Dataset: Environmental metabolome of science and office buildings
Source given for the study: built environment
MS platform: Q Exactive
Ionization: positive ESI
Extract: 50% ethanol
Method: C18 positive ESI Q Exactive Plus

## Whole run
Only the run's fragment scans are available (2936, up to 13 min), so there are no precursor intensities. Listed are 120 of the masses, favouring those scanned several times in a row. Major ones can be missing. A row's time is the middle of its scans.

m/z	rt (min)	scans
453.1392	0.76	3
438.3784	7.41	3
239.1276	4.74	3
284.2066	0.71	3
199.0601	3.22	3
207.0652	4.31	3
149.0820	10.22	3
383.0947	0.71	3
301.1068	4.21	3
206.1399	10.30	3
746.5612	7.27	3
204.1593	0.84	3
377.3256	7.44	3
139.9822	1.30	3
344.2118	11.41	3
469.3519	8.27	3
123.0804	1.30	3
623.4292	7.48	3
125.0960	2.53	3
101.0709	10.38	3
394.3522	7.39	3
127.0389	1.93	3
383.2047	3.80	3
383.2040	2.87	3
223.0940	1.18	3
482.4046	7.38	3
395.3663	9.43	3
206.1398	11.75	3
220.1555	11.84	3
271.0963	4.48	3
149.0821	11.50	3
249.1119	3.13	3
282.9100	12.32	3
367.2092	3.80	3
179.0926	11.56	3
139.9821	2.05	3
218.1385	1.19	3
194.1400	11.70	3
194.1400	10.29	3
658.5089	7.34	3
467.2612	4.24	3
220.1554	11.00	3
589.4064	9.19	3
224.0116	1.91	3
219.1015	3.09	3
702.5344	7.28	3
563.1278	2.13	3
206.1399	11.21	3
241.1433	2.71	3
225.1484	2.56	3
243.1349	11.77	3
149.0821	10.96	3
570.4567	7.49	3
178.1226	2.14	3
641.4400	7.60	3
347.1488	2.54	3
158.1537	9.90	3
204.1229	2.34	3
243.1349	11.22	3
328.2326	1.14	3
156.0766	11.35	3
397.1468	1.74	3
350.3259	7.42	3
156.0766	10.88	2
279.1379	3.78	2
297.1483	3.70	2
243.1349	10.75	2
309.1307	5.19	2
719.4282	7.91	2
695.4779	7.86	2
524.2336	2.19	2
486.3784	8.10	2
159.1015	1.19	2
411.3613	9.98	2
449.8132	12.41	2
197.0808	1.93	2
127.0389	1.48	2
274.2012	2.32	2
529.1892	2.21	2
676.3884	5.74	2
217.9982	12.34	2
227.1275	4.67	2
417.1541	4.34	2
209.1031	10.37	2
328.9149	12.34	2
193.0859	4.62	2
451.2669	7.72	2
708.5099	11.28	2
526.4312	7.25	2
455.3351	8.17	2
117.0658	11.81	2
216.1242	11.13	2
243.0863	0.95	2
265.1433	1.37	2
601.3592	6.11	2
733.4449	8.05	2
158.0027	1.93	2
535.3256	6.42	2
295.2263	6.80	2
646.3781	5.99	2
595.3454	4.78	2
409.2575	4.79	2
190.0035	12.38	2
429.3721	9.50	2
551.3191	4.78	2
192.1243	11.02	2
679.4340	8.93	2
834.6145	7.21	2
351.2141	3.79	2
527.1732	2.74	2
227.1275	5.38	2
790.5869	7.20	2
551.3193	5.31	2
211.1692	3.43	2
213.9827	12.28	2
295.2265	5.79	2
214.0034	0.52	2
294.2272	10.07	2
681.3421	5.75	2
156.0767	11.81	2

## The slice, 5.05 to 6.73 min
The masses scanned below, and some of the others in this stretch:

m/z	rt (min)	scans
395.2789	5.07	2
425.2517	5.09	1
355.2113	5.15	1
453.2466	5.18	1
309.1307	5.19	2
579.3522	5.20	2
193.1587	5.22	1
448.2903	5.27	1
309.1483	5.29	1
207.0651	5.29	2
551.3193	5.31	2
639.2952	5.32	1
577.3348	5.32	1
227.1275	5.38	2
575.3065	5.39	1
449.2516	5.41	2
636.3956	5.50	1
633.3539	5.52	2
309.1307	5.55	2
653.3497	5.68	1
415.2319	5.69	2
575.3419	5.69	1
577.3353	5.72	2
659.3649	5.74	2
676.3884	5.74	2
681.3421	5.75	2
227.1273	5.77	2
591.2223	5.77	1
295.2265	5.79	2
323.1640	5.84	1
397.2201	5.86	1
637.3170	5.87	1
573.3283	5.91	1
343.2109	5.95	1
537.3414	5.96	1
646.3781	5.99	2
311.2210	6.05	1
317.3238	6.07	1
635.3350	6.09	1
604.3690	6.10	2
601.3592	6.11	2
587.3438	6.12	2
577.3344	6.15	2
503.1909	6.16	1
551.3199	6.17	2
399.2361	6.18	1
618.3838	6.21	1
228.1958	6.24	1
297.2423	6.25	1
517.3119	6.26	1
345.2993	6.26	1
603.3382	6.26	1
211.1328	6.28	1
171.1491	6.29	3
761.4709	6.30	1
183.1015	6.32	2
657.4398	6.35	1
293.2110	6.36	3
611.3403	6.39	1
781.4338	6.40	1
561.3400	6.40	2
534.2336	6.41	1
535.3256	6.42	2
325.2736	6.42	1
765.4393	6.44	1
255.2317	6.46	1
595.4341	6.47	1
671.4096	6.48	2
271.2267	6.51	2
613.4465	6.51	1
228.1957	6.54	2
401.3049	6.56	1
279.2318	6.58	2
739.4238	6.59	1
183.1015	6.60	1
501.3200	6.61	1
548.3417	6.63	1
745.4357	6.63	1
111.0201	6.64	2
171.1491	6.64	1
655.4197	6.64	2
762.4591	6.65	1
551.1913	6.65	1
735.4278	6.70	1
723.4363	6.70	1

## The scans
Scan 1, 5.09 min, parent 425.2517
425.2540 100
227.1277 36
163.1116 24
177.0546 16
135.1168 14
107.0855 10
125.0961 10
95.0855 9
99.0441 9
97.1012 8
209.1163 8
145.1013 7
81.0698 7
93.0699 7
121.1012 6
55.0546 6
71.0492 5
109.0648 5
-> Formula only (level 4): ion C23H37O7+; adduct uncertain.
Annotated peaks:
- 55.0546 C4H7+
- 71.0492 C4H7O+
- 81.0698 C6H9+
- 93.0699 C7H9+
- 95.0855 C7H11+
- 97.1012 C7H13+
- 99.0441 C5H7O2+
- 107.0855 C8H11+
- 109.0648 C7H9O+
- 135.1168 C10H15+
- 145.1013 C11H13+
- 163.1116 C11H15O+
- 177.0546 C10H9O3+
- 209.1163 C12H17O3+
- 227.1277 C12H19O4+
- 425.2540 precursor

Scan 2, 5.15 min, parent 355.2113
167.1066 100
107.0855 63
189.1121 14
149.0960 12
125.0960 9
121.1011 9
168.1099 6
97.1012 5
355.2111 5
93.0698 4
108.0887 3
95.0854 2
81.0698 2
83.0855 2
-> Composition C19H31O6+; not identified further. (p = 0.98).
Annotated peaks:
- 93.0698 C7H9+
- 97.1012 C7H13+
- 107.0855 C8H11+
- 149.0960 C10H13O+
- 167.1066 C10H15O2+
- 189.1121 C9H17O4+
- 355.2111 precursor

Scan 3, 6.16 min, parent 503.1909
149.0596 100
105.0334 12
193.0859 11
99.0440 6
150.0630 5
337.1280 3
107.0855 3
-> Ion formula probably C26H31O10+. (p = 0.83).
Annotated peaks:
- 99.0440 C5H7O2+
- 105.0334 C7H5O+
- 149.0596 C9H9O2+
- 193.0859 C11H13O3+

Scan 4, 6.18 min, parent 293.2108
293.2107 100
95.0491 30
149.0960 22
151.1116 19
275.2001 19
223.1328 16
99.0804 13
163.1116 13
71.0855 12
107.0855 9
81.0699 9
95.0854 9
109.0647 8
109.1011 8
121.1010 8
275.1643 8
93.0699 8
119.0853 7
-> Composition C18H29O3+; not identified further. (p = 1.00).
Annotated peaks:
- 71.0855 C5H11+
- 81.0699 C6H9+
- 93.0699 C7H9+
- 95.0491 C6H7O+
- 95.0854 C7H11+
- 99.0804 C6H11O+
- 107.0855 C8H11+
- 109.0647 C7H9O+
- 109.1011 C8H13+
- 119.0853 C9H11+
- 149.0960 C10H13O+
- 151.1116 C10H15O+
- 163.1116 C11H15O+
- 223.1328 C13H19O3+
- 275.2001 C18H27O2+
- 293.2107 precursor

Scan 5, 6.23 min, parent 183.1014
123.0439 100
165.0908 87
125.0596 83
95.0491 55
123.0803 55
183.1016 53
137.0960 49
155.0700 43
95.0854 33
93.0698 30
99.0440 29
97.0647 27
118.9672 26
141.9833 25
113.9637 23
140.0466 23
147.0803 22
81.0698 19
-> Ion C10H15O3+, likely [M+H]+ of C10H14O3; structure open. (p = 0.91).
Annotated peaks:
- 81.0698 C6H9+
- 93.0698 C7H9+
- 95.0491 C6H7O+
- 95.0854 C7H11+
- 97.0647 C6H9O+
- 99.0440 C5H7O2+
- 123.0439 C7H7O2+
- 125.0596 C7H9O2+
- 137.0960 C9H13O+
- 140.0466 C7H8O3+•
- 147.0803 C10H11O+
- 155.0700 C8H11O3+
- 165.0908 C10H13O2+
- 183.1016 precursor

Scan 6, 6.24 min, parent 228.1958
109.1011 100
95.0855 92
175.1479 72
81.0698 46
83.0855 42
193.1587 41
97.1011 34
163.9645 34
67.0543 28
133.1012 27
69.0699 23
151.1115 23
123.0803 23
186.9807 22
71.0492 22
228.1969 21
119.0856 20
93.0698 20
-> Composition C13H26NO2+; not identified further. (p = 1.00). Class: Fatty Acyls.
Annotated peaks:
- 67.0543 C5H7+
- 69.0699 C5H9+
- 71.0492 C4H7O+
- 81.0698 C6H9+
- 83.0855 C6H11+
- 93.0698 C7H9+
- 95.0855 C7H11+
- 97.1011 C7H13+
- 109.1011 C8H13+
- 119.0856 C9H11+
- 133.1012 C10H13+
- 151.1115 C10H15O+
- 175.1479 C13H19+
- 193.1587 C13H21O+
- 228.1969 precursor

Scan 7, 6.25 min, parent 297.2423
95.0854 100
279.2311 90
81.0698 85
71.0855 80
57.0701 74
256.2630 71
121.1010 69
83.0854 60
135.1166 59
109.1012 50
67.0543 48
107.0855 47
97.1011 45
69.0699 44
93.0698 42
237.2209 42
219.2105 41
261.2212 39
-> Composition C18H33O3+; not identified further. (p = 1.00).
Annotated peaks:
- 57.0701 C4H9+
- 67.0543 C5H7+
- 69.0699 C5H9+
- 71.0855 C5H11+
- 81.0698 C6H9+
- 83.0854 C6H11+
- 93.0698 C7H9+
- 95.0854 C7H11+
- 97.1011 C7H13+
- 107.0855 C8H11+
- 109.1012 C8H13+
- 135.1166 C10H15+
- 219.2105 C16H27+
- 237.2209 C16H29O+
- 261.2212 C18H29O+
- 279.2311 C18H31O2+

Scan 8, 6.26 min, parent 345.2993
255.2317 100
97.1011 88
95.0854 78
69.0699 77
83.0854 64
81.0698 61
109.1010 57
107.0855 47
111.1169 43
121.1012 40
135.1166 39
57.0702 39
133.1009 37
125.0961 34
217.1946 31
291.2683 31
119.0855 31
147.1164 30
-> Ion C20H41O4+, likely [M+H]+ of C20H40O4; structure open. (p = 0.96). Class: Fatty Acyls.
Annotated peaks:
- 57.0702 C4H9+
- 69.0699 C5H9+
- 81.0698 C6H9+
- 83.0854 C6H11+
- 95.0854 C7H11+
- 97.1011 C7H13+
- 107.0855 C8H11+
- 109.1010 C8H13+
- 111.1169 C8H15+
- 119.0855 C9H11+
- 133.1009 C10H13+
- 135.1166 C10H15+
- 147.1164 C11H15+
- 255.2317 C16H31O2+
- 291.2683 C20H35O+

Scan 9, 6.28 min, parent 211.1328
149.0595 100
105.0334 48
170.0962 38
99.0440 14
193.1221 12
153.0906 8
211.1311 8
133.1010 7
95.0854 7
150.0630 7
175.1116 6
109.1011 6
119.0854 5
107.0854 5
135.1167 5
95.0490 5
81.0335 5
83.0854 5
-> Ion C12H19O3+, likely [M+H]+ of C12H18O3; structure open. (p = 0.94).
Annotated peaks:
- 81.0335 C5H5O+
- 83.0854 C6H11+
- 95.0490 C6H7O+
- 95.0854 C7H11+
- 99.0440 C5H7O2+
- 105.0334 C7H5O+
- 107.0854 C8H11+
- 109.1011 C8H13+
- 119.0854 C9H11+
- 133.1010 C10H13+
- 135.1167 C10H15+
- 149.0595 C9H9O2+
- 153.0906 C9H13O2+
- 175.1116 C12H15O+
- 193.1221 C12H17O2+
- 211.1311 precursor

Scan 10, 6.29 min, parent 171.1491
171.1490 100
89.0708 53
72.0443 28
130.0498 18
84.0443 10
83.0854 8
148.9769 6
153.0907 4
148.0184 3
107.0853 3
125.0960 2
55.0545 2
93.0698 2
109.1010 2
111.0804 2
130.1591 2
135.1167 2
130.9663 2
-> Ion C9H19N2O+, likely [M+H]+ of C9H18N2O; structure open. (p = 0.91).
Annotated peaks:
- 55.0545 C4H7+
- 72.0443 C3H6NO+
- 83.0854 C6H11+
- 84.0443 C4H6NO+
- 89.0708 C3H9N2O+
- 93.0698 C7H9+
- 107.0853 C8H11+
- 171.1490 precursor
Ranked candidates for C9H18N2O [M+H]+:
- 3-Cyclohexyl-1,1-dimethylurea, CN(C)C(=O)NC1CCCCC1: 0.14
- other: 0.86

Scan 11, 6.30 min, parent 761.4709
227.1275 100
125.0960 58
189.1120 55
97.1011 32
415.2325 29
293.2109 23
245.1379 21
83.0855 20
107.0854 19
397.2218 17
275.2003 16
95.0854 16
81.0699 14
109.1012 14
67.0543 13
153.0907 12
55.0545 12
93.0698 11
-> Small ions: 109.1012 C8H13+, 107.0854 C8H11+, 97.1011 C7H13+, 95.0854 C7H11+, 93.0698 C7H9+, 83.0855 C6H11+, 81.0699 C6H9+, 67.0543 C5H7+, 55.0545 C4H7+.

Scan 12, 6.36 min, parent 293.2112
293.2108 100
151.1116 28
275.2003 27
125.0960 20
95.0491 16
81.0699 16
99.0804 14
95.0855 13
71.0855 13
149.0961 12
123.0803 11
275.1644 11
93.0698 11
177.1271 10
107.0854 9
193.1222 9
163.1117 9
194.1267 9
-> Composition C18H29O3+; not identified further. (p = 1.00).
Annotated peaks:
- 71.0855 C5H11+
- 81.0699 C6H9+
- 93.0698 C7H9+
- 95.0491 C6H7O+
- 95.0855 C7H11+
- 99.0804 C6H11O+
- 107.0854 C8H11+
- 149.0961 C10H13O+
- 151.1116 C10H15O+
- 163.1117 C11H15O+
- 177.1271 C12H17O+
- 193.1222 C12H17O2+
- 275.2003 C18H27O2+
- 293.2108 precursor

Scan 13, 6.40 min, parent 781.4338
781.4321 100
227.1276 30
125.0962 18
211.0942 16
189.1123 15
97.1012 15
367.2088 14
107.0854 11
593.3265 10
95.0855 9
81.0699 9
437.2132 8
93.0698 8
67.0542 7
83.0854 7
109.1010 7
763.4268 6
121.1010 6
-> Ion C39H66NaO14+, likely [M+Na]+ of C39H66O14; structure open. This ion alone may not settle the call. (p = 0.72).
Annotated peaks:
- 67.0542 C5H7+
- 81.0699 C6H9+
- 83.0854 C6H11+
- 93.0698 C7H9+
- 95.0855 C7H11+
- 97.1012 C7H13+
- 107.0854 C8H11+
- 109.1010 C8H13+
- 189.1123 C9H17O4+
- 211.0942 C9H16NaO4+
- 227.1276 C12H19O4+
- 367.2088 C18H32NaO6+
- 437.2132 C21H34NaO8+
- 781.4321 precursor

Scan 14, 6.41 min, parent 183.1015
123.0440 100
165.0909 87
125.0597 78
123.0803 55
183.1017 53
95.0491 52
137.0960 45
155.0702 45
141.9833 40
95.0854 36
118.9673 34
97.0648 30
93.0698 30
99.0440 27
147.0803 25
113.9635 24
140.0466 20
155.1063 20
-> Composition C10H15O3+; not identified further. (p = 1.00).
Annotated peaks:
- 93.0698 C7H9+
- 95.0491 C6H7O+
- 95.0854 C7H11+
- 97.0648 C6H9O+
- 99.0440 C5H7O2+
- 123.0440 C7H7O2+
- 125.0597 C7H9O2+
- 137.0960 C9H13O+
- 140.0466 C7H8O3+•
- 147.0803 C10H11O+
- 155.0702 C8H11O3+
- 155.1063 C9H15O2+
- 165.0909 C10H13O2+
- 183.1017 precursor

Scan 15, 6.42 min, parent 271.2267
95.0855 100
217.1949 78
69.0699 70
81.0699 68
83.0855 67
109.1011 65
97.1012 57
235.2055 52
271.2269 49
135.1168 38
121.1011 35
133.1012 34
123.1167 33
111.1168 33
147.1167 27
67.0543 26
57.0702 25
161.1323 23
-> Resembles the [M+H-H2O]+ spectrum of 8-hydroxy-8-(3-octyloxiran-2-yl)octanoic acid (CCCCCCCCC1OC1C(O)CCCCCCC(=O)O, m/z 297.2424); the precursor differs by -C2H2. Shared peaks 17, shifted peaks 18. That gives C16H31O3+. Treat the relationship as a lead only.
Annotated peaks:
- 57.0702 C4H9+
- 67.0543 C5H7+
- 69.0699 C5H9+
- 81.0699 C6H9+
- 83.0855 C6H11+
- 95.0855 C7H11+
- 97.1012 C7H13+
- 109.1011 C8H13+
- 111.1168 C8H15+
- 123.1167 C9H15+
- 133.1012 C10H13+
- 135.1168 C10H15+
- 147.1167 C11H15+
- 217.1949 C16H25+
- 235.2055 C16H27O+
- 271.2269 precursor

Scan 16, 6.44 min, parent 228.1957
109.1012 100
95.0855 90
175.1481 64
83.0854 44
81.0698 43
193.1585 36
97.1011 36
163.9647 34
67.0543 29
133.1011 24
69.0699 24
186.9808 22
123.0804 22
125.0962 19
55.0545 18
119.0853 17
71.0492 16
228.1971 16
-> Composition C13H26NO2+; not identified further. (p = 1.00).
Annotated peaks:
- 55.0545 C4H7+
- 67.0543 C5H7+
- 69.0699 C5H9+
- 71.0492 C4H7O+
- 81.0698 C6H9+
- 83.0854 C6H11+
- 95.0855 C7H11+
- 97.1011 C7H13+
- 109.1012 C8H13+
- 119.0853 C9H11+
- 133.1011 C10H13+
- 175.1481 C13H19+
- 193.1585 C13H21O+
- 228.1971 precursor

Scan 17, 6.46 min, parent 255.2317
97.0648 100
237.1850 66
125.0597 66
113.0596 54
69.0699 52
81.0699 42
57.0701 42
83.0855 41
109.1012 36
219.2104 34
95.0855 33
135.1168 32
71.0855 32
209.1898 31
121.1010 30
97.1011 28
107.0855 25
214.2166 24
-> Composition C16H31O2+; not identified further. (p = 1.00).
Annotated peaks:
- 57.0701 C4H9+
- 69.0699 C5H9+
- 71.0855 C5H11+
- 81.0699 C6H9+
- 83.0855 C6H11+
- 95.0855 C7H11+
- 97.0648 C6H9O+
- 97.1011 C7H13+
- 107.0855 C8H11+
- 109.1012 C8H13+
- 113.0596 C6H9O2+
- 135.1168 C10H15+
- 209.1898 C14H25O+
- 219.2104 C16H27+

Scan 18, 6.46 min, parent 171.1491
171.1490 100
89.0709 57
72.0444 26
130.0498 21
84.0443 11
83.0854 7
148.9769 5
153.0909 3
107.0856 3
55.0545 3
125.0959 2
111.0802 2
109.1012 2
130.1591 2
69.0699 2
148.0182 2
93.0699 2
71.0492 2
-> Ion C9H19N2O+, likely [M+H]+ of C9H18N2O; structure open. (p = 0.91).
Annotated peaks:
- 55.0545 C4H7+
- 72.0444 C3H6NO+
- 83.0854 C6H11+
- 84.0443 C4H6NO+
- 89.0709 C3H9N2O+
- 107.0856 C8H11+
- 109.1012 C8H13+
- 111.0802 C7H11O+
- 171.1490 precursor
Ranked candidates for C9H18N2O [M+H]+:
- 3-Cyclohexyl-1,1-dimethylurea, CN(C)C(=O)NC1CCCCC1: 0.14
- other: 0.86

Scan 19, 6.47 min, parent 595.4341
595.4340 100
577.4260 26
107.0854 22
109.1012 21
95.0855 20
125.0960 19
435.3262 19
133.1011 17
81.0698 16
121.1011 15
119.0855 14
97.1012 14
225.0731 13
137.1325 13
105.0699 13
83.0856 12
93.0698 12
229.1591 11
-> Tentative formulas, best first: C38H59O5+, score 0.86. Under C38H59O5+: assigned ions: 577.4260 C38H57O4+, 435.3262 C30H43O2+, 229.1591 C16H21O+, 137.1325 C10H17+, 133.1011 C10H13+, 119.0855 C9H11+, 109.1012 C8H13+, 107.0854 C8H11+, 105.0699 C8H9+, 97.1012 C7H13+, 95.0855 C7H11+, 93.0698 C7H9+, 83.0856 C6H11+, 81.0698 C6H9+.

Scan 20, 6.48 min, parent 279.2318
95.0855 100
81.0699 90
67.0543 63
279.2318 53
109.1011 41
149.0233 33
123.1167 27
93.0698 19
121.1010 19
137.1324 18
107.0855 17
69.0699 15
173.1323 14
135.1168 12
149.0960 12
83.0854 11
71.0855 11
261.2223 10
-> Composition C18H31O2+; not identified further. (p = 1.00).
Annotated peaks:
- 67.0543 C5H7+
- 69.0699 C5H9+
- 71.0855 C5H11+
- 81.0699 C6H9+
- 83.0854 C6H11+
- 93.0698 C7H9+
- 95.0855 C7H11+
- 107.0855 C8H11+
- 109.1011 C8H13+
- 123.1167 C9H15+
- 135.1168 C10H15+
- 137.1324 C10H17+
- 149.0960 C10H13O+
- 279.2318 precursor

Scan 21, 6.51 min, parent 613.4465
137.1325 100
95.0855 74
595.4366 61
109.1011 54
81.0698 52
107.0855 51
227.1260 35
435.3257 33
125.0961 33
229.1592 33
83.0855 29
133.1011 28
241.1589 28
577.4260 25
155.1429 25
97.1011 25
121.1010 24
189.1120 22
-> Ion formula probably C38H61O6+. (p = 0.56).
Annotated peaks:
- 81.0698 C6H9+
- 83.0855 C6H11+
- 95.0855 C7H11+
- 97.1011 C7H13+
- 107.0855 C8H11+
- 109.1011 C8H13+
- 133.1011 C10H13+
- 137.1325 C10H17+
- 155.1429 C10H19O+
- 189.1120 C9H17O4+
- 229.1592 C16H21O+
- 241.1589 C17H21O+
- 435.3257 C30H43O2+
- 577.4260 C38H57O4+
- 595.4366 C38H59O5+

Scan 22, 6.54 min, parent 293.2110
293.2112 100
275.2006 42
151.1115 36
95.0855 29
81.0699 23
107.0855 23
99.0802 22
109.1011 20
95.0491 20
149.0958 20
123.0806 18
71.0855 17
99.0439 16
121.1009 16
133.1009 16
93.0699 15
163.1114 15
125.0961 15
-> Composition C18H29O3+; not identified further. (p = 1.00). Class: Fatty Acyls.
Annotated peaks:
- 71.0855 C5H11+
- 81.0699 C6H9+
- 93.0699 C7H9+
- 95.0491 C6H7O+
- 95.0855 C7H11+
- 99.0439 C5H7O2+
- 99.0802 C6H11O+
- 107.0855 C8H11+
- 109.1011 C8H13+
- 133.1009 C10H13+
- 149.0958 C10H13O+
- 151.1115 C10H15O+
- 163.1114 C11H15O+
- 275.2006 C18H27O2+
- 293.2112 precursor

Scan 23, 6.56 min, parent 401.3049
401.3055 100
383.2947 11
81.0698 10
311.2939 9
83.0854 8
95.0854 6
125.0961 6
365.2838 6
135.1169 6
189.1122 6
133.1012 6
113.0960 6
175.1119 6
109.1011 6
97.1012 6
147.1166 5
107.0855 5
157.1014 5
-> Ion formula probably C26H41O3+. (p = 0.88).
Annotated peaks:
- 81.0698 C6H9+
- 83.0854 C6H11+
- 95.0854 C7H11+
- 97.1012 C7H13+
- 107.0855 C8H11+
- 109.1011 C8H13+
- 113.0960 C7H13O+
- 133.1012 C10H13+
- 135.1169 C10H15+
- 147.1166 C11H15+
- 157.1014 C12H13+
- 175.1119 C12H15O+
- 365.2838 C26H37O+
- 383.2947 C26H39O2+
- 401.3055 precursor
Ranked candidates for C26H40O3 [M+H]+:
- Inecalcitol, CC(CC#CC(C)(C)O)C1CCC2C(=CC=C3CC(O)CC(O)C3)CCCC21C: 0.21
- CCC(=O)CCC(C)C1CCC2C3C(=O)C=C4CC(O)CCC4(C)C3CCC12C (in silico): 0.05
- CC(=O)C(C)CC(C)C1CCC2C3C(=O)CC4CC(=O)CCC4(C)C3CCC12C: 0.05
- CC=C1C(=O)C2C(CCC3(C)C(C(C)CCC=O)CCC23)C2(C)CCC(O)CC12: 0.04
- other: 0.65

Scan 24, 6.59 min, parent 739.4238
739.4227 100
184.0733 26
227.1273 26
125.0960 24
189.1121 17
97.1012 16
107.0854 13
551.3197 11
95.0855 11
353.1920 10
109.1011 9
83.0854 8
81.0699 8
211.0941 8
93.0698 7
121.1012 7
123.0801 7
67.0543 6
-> Tentative formulas, best first: C37H64NaO13+, score 0.21. Small ions: 109.1011 C8H13+, 107.0854 C8H11+, 97.1012 C7H13+, 95.0855 C7H11+, 93.0698 C7H9+, 83.0854 C6H11+, 81.0699 C6H9+, 67.0543 C5H7+.

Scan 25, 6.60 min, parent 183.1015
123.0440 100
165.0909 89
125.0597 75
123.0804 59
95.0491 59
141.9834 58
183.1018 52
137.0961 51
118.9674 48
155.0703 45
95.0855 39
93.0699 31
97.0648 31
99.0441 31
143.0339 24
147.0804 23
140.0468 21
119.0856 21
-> Composition C10H15O3+; not identified further. (p = 1.00).
Annotated peaks:
- 93.0699 C7H9+
- 95.0491 C6H7O+
- 95.0855 C7H11+
- 97.0648 C6H9O+
- 99.0441 C5H7O2+
- 119.0856 C9H11+
- 123.0440 C7H7O2+
- 125.0597 C7H9O2+
- 137.0961 C9H13O+
- 140.0468 C7H8O3+•
- 147.0804 C10H11O+
- 155.0703 C8H11O3+
- 165.0909 C10H13O2+
- 183.1018 precursor

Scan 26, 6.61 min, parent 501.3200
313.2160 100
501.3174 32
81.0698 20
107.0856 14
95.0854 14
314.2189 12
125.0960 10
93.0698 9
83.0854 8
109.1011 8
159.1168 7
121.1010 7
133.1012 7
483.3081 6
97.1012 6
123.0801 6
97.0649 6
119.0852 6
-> Composition C30H45O6+; not identified further. (p = 0.98).
Annotated peaks:
- 81.0698 C6H9+
- 83.0854 C6H11+
- 93.0698 C7H9+
- 95.0854 C7H11+
- 97.0649 C6H9O+
- 97.1012 C7H13+
- 107.0856 C8H11+
- 109.1011 C8H13+
- 119.0852 C9H11+
- 133.1012 C10H13+
- 159.1168 C12H15+
- 313.2160 C21H29O2+
- 501.3174 precursor

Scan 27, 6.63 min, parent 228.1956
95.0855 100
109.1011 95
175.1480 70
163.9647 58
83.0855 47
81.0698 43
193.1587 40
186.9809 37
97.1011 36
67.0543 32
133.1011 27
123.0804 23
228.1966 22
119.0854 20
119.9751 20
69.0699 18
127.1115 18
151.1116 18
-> Composition C13H26NO2+; not identified further. (p = 0.99).
Annotated peaks:
- 67.0543 C5H7+
- 69.0699 C5H9+
- 81.0698 C6H9+
- 83.0855 C6H11+
- 95.0855 C7H11+
- 97.1011 C7H13+
- 109.1011 C8H13+
- 119.0854 C9H11+
- 127.1115 C8H15O+
- 133.1011 C10H13+
- 151.1116 C10H15O+
- 175.1480 C13H19+
- 193.1587 C13H21O+
- 228.1966 precursor

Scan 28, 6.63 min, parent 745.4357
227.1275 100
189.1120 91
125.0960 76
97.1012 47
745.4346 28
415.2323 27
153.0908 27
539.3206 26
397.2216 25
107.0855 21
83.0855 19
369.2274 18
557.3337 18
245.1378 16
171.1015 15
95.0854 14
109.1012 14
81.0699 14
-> Ion C38H65O14+, likely [M+H]+ of C38H64O14; structure open. (p = 0.96).
Annotated peaks:
- 81.0699 C6H9+
- 83.0855 C6H11+
- 95.0854 C7H11+
- 97.1012 C7H13+
- 107.0855 C8H11+
- 109.1012 C8H13+
- 153.0908 C9H13O2+
- 171.1015 C9H15O3+
- 189.1120 C9H17O4+
- 227.1275 C12H19O4+
- 245.1378 C12H21O5+
- 369.2274 C20H33O6+
- 397.2216 C21H33O7+
- 415.2323 C21H35O8+
- 539.3206 C29H47O9+
- 745.4346 precursor

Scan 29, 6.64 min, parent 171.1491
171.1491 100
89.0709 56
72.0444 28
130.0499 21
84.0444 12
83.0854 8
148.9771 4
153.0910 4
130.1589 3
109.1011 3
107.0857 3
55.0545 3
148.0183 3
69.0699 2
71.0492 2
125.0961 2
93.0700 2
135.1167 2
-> Ion C9H19N2O+, likely [M+H]+ of C9H18N2O; structure open. (p = 0.92).
Annotated peaks:
- 55.0545 C4H7+
- 72.0444 C3H6NO+
- 83.0854 C6H11+
- 84.0444 C4H6NO+
- 89.0709 C3H9N2O+
- 107.0857 C8H11+
- 109.1011 C8H13+
- 171.1491 precursor
Ranked candidates for C9H18N2O [M+H]+:
- 3-Cyclohexyl-1,1-dimethylurea, CN(C)C(=O)NC1CCCCC1: 0.14
- other: 0.86

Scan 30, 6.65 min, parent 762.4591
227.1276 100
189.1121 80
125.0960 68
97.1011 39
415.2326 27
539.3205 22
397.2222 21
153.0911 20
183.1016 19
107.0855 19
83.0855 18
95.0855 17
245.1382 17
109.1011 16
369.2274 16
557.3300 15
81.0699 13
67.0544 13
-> Small ions: 153.0911 C9H13O2+, 109.1011 C8H13+, 107.0855 C8H11+, 97.1011 C7H13+, 95.0855 C7H11+, 83.0855 C6H11+, 81.0699 C6H9+, 67.0544 C5H7+.

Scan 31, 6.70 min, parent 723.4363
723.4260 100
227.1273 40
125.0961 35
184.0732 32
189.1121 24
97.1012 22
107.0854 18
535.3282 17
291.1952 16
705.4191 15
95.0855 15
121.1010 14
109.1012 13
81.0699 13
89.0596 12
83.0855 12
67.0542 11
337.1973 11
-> Small ions: 109.1012 C8H13+, 107.0854 C8H11+, 97.1012 C7H13+, 95.0855 C7H11+, 89.0596 C4H9O2+, 83.0855 C6H11+, 81.0699 C6H9+, 67.0542 C5H7+.

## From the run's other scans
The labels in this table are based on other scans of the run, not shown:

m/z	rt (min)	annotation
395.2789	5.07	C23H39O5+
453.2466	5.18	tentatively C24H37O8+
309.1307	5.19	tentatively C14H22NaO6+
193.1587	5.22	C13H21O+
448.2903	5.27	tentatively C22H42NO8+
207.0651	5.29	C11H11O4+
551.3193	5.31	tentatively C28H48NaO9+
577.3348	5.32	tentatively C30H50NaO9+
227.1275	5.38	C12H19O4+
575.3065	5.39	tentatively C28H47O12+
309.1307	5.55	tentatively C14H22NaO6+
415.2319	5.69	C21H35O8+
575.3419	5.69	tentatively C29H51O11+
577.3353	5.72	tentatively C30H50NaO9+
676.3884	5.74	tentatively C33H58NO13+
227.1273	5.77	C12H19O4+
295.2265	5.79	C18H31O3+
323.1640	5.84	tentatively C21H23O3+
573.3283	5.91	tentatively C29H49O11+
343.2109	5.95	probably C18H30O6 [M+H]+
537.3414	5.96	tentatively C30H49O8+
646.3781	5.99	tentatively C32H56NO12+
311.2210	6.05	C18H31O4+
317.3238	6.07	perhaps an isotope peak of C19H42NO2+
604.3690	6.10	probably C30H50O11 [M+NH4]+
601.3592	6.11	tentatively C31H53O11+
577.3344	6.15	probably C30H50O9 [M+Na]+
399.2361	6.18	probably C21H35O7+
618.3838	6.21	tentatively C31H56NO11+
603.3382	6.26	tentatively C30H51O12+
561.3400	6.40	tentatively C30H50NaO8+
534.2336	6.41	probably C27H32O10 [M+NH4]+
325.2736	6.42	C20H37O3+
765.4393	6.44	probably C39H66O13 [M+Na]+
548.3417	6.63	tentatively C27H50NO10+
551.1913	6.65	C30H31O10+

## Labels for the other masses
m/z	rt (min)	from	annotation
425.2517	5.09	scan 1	C23H37O7+
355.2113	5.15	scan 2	C19H31O6+
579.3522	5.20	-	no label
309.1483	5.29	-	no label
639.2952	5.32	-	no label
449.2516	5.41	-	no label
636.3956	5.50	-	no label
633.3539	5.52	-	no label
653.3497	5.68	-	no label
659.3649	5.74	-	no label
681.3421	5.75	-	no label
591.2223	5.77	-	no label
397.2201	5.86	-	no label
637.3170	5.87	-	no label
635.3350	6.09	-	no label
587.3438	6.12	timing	probably [M+H]+ of the molecule that gives 604.3690 (C30H50O11)
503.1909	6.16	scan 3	tentatively C26H31O10+
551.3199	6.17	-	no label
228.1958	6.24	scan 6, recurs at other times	C13H26NO2+ (perhaps background, or a peak's tail)
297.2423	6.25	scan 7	C18H33O3+
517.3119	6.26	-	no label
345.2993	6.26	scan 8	probably C20H40O4 [M+H]+
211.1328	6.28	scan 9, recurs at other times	probably C12H18O3 [M+H]+ (perhaps background, or a peak's tail)
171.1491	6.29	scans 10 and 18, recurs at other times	probably C9H18N2O [M+H]+ (perhaps background, or a peak's tail)
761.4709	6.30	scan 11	no label
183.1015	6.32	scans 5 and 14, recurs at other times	probably C10H14O3 [M+H]+ (perhaps background, or a peak's tail)
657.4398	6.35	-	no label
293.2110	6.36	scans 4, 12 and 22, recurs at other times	C18H29O3+ (perhaps background, or a peak's tail)
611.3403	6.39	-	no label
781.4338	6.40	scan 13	probably C39H66O14 [M+Na]+
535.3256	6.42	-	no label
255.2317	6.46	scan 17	C16H31O2+
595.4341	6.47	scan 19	no label
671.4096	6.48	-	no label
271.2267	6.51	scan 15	C16H31O3+
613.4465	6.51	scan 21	tentatively C38H61O6+
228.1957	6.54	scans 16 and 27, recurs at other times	C13H26NO2+ (perhaps background, or a peak's tail)
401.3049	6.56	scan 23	tentatively C26H41O3+
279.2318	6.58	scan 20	C18H31O2+
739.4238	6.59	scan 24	no label
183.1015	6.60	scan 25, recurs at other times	C10H15O3+ (perhaps background, or a peak's tail)
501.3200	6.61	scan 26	C30H45O6+
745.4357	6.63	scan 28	probably C38H64O14 [M+H]+
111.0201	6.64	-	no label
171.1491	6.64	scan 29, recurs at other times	probably C9H18N2O [M+H]+ (perhaps background, or a peak's tail)
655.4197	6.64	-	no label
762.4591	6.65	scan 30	no label
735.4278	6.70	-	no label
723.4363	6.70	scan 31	no label

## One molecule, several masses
- At 6.10 min, 2 masses probably come from one molecule, C30H50O11: 604.3690 [M+NH4]+ and 587.3438 [M+H]+.